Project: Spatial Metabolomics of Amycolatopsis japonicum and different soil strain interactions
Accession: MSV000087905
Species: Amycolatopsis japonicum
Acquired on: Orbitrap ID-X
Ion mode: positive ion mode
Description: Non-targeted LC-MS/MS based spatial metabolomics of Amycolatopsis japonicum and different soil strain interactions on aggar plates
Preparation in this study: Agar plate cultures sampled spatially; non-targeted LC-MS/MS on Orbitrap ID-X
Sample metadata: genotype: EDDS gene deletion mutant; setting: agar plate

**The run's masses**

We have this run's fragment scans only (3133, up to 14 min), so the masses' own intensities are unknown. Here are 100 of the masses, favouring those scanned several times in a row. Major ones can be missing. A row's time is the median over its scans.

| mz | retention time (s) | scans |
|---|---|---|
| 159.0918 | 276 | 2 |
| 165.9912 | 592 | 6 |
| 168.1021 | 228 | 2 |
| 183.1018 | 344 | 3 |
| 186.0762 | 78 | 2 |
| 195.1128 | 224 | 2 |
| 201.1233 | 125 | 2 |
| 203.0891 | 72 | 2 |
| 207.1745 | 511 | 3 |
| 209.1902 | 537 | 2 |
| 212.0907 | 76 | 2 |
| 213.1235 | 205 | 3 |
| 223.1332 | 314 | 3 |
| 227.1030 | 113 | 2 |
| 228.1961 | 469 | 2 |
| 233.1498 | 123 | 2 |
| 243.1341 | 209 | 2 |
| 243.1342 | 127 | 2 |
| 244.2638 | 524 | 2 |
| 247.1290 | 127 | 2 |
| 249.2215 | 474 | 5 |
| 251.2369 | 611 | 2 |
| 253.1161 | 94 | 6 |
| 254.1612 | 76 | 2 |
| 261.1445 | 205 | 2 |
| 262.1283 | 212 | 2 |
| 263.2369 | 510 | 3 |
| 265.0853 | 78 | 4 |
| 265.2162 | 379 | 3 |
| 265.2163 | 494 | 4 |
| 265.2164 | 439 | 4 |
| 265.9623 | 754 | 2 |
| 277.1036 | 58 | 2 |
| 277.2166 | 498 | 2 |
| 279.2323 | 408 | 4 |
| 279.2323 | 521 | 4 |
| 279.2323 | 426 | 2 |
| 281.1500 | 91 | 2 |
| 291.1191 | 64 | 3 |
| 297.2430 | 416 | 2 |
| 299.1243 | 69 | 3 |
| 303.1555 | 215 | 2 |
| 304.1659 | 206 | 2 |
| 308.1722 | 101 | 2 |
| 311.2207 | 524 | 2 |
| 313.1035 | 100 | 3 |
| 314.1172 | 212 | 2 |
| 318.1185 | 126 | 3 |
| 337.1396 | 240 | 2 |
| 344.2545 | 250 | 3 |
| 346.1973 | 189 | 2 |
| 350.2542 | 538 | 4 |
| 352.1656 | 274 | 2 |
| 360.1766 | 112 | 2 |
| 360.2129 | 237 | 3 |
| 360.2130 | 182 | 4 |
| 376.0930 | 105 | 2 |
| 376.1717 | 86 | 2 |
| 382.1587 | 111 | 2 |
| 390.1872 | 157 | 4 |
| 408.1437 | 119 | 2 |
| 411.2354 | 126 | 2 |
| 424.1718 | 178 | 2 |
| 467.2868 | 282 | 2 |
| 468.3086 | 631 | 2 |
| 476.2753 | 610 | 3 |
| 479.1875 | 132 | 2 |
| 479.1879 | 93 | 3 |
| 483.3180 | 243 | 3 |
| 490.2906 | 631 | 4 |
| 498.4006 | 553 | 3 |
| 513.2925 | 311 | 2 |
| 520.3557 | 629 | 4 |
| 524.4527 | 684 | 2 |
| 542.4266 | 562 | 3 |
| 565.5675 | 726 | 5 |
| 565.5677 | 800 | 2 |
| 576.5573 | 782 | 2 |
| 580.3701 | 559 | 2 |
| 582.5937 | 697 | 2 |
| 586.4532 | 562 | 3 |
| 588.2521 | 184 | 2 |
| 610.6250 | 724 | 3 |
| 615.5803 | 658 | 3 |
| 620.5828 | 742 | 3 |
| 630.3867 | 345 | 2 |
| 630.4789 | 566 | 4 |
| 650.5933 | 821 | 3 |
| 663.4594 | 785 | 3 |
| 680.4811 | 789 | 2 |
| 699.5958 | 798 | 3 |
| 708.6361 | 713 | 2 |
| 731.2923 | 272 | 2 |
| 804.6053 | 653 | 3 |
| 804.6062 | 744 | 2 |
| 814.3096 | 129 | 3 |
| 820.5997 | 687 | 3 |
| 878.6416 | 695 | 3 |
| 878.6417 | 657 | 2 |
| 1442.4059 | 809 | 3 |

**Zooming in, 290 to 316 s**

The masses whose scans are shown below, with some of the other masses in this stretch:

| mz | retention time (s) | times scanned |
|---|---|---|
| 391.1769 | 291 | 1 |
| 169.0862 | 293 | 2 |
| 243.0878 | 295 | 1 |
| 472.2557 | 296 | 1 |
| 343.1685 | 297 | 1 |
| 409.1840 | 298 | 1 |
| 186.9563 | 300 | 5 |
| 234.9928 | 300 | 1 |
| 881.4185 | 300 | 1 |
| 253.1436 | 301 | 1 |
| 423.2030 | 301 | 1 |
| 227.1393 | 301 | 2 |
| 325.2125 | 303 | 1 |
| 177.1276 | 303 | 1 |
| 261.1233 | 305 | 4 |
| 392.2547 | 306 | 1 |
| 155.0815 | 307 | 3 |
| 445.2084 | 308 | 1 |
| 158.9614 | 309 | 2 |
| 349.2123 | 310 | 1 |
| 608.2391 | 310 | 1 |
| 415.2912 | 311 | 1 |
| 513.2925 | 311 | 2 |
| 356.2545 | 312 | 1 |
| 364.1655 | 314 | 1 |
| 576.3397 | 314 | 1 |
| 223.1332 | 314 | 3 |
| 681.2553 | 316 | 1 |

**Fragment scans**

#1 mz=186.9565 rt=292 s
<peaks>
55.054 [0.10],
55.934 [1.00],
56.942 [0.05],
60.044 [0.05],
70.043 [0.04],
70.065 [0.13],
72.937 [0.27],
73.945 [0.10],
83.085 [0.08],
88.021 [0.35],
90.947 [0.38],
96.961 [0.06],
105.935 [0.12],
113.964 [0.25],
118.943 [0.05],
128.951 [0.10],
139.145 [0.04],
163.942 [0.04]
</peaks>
Reads as inorganic or metal-containing ion. (p = 0.80)

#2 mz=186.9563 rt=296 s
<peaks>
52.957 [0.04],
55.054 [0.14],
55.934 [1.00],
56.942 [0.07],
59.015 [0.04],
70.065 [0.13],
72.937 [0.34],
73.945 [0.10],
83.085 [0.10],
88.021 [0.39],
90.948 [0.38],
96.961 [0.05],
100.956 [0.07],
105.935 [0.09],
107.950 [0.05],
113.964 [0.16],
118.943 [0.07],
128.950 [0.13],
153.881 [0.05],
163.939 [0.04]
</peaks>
Reads as inorganic or metal-containing ion. (p = 0.80)

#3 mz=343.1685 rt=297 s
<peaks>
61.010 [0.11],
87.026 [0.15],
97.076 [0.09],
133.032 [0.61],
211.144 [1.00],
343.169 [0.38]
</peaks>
Tentative formulas, best first: C16H27N2O4S+ 0.66. Top candidate: [M+H]+ of C16H26N2O4S. Low-mass fragments fit 97.076 C5H9N2+.

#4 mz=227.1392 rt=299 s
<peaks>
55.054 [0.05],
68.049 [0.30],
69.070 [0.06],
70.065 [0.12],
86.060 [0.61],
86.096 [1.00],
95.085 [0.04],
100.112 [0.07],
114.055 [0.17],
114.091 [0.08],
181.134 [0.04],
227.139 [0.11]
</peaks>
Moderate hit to cyclo(L-Leu-L-4-Hyp), C1(CC(C)C)NC(=O)C2CC(O)CN2C1=O; C11H18N2O3 as [M+H]+. The formula is firmer than the structure. (Organic acids and derivatives > Carboxylic acids and derivatives)

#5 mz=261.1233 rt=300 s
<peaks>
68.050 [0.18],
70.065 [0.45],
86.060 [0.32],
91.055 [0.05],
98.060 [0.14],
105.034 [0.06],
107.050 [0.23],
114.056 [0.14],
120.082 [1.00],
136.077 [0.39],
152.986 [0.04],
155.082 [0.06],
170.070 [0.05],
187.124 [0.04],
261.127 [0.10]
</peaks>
C14H17N2O3+; most likely C14H16N2O3 as [M+H]+. No structure assigned. (p = 0.94) Class: Carboxylic acids and derivatives.

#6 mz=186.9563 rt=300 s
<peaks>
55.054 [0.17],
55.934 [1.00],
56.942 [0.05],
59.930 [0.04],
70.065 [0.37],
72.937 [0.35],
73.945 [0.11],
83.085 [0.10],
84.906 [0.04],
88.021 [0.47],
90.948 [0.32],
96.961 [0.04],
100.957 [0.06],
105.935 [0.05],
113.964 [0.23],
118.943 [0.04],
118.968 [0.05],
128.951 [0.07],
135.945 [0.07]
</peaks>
Reads as inorganic or metal-containing ion. (p = 0.80)

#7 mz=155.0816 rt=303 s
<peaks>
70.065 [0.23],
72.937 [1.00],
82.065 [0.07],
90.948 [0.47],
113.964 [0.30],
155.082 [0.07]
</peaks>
Best ion formula, uncertain: C7H11N2O2+. Some main peaks are unassigned, so the spectrum may be mixed.

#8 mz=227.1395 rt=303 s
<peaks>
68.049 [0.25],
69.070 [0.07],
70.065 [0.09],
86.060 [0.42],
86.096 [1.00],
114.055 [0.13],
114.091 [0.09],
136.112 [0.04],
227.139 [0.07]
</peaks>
Formula C11H18N2O3, ion [M+H]+. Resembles cyclo(L-Leu-L-4-Hyp) (CC(C)CC1NC(=O)C2CC(O)CN2C1=O) but not peak for peak; possibly an isomer. Compound class: Organic acids and derivatives / Carboxylic acids and derivatives.

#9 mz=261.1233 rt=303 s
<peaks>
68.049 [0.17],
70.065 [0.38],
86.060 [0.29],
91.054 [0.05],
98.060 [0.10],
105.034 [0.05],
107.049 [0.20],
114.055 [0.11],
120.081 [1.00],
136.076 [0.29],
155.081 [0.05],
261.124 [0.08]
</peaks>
Composition C14H17N2O3+; not identified further. (p = 1.00) Class: Carboxylic acids and derivatives.

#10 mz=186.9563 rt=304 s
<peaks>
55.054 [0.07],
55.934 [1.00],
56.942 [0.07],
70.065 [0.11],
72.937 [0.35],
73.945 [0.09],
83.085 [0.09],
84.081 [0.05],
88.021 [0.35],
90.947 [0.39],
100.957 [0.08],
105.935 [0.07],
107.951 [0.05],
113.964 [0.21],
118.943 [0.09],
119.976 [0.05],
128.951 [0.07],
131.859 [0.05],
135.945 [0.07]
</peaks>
Reads as inorganic or metal-containing ion. (p = 0.80)

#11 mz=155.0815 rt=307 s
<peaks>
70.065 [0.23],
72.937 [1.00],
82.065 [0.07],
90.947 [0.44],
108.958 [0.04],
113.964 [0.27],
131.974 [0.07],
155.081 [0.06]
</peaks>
Composition C7H11N2O2+; not identified further. Some main peaks are unassigned, so the spectrum may be mixed.

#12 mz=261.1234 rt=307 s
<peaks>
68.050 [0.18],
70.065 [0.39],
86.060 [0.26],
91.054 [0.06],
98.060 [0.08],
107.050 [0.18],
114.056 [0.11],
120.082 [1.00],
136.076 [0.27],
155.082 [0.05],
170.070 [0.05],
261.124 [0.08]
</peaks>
C14H17N2O3+; most likely C14H16N2O3 as [M+H]+. No structure assigned. (p = 0.94) Class: Carboxylic acids and derivatives.

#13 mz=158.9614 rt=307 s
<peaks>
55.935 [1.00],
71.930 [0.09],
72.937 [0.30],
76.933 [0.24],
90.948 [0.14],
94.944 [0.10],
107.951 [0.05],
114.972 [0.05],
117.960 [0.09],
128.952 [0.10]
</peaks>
Reads as salt cluster ion. (p = 0.80)

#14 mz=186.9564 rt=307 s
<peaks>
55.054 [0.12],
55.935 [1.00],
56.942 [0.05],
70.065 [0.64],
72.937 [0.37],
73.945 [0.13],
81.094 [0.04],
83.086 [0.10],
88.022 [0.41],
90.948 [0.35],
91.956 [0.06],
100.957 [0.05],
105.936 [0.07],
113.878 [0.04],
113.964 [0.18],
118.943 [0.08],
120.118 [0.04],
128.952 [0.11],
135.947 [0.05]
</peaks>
Reads as inorganic or metal-containing ion. (p = 0.80)

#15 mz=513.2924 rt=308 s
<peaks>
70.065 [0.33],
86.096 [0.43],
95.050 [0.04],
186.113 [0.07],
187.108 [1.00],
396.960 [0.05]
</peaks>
Low-mass fragments fit 86.096 C5H12N+, 70.065 C4H8N+.

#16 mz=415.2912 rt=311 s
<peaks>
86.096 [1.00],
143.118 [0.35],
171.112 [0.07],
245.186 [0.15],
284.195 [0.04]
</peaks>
Tentatively CC(C)CC(NC(=O)C(CC(C)C)NC(=O)C(NC(=O)C(C)N)C(C)C)C(=O)O or a related isomer (C20H38N4O5, [M+H]+). (p = 0.51) Class: Polypeptides.

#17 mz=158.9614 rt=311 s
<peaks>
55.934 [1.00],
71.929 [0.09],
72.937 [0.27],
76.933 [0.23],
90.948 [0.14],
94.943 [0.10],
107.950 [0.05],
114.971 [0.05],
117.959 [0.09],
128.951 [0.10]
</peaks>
Reads as salt cluster ion. (p = 0.80)

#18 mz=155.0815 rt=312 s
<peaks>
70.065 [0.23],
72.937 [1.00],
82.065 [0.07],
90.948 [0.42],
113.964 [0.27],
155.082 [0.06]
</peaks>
Best ion formula, uncertain: C7H11N2O2+. Some main peaks are unassigned, so the spectrum may be mixed.

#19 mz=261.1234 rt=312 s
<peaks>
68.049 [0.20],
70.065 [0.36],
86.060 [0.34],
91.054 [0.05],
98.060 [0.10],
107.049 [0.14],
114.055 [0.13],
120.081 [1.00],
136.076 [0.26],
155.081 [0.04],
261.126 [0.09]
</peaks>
C14H17N2O3+; most likely C14H16N2O3 as [M+H]+. No structure assigned. (p = 0.94) Class: Carboxylic acids and derivatives.

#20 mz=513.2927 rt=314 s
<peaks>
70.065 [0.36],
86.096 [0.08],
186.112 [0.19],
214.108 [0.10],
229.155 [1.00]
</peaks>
Low-mass fragments fit 86.096 C5H12N+, 70.065 C4H8N+.

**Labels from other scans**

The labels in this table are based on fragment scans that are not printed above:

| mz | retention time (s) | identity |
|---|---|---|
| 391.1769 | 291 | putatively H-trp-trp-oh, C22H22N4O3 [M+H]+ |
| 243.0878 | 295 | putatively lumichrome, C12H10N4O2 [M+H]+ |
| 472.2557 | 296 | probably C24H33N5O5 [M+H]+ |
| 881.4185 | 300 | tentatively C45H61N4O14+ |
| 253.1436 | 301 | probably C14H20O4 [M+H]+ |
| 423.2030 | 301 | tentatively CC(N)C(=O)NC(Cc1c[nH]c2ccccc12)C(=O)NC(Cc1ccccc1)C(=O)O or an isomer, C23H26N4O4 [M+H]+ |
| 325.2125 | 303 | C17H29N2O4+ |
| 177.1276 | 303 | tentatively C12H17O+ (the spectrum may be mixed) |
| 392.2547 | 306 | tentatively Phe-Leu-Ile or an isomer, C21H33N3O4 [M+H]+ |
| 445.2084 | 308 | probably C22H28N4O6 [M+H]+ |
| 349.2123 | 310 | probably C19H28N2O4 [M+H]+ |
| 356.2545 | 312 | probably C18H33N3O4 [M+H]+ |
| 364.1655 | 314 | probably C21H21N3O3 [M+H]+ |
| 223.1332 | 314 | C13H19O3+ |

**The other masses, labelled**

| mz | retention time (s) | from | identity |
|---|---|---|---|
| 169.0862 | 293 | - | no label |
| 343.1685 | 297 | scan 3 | no label |
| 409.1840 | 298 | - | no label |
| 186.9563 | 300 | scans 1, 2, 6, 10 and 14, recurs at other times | probably an inorganic or metal-containing ion (perhaps background, or a peak's tail) |
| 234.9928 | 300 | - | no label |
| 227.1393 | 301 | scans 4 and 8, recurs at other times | tentatively cyclo(L-Leu-L-4-Hyp) or an isomer, C11H18N2O3 [M+H]+ (perhaps background, or a peak's tail) |
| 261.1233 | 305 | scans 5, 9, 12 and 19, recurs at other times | probably C14H16N2O3 [M+H]+ (perhaps background, or a peak's tail) |
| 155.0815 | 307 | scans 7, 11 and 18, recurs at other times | tentatively C7H11N2O2+ (the spectrum may be mixed) (perhaps background, or a peak's tail) |
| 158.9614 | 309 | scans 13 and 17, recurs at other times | probably a salt cluster ion (perhaps background, or a peak's tail) |
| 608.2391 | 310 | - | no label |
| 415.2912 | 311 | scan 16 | tentatively CC(C)CC(NC(=O)C(CC(C)C)NC(=O)C(NC(=O)C(C)N)C(C)C)C(=O)O or an isomer, C20H38N4O5 [M+H]+ |
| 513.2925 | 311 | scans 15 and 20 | no label |
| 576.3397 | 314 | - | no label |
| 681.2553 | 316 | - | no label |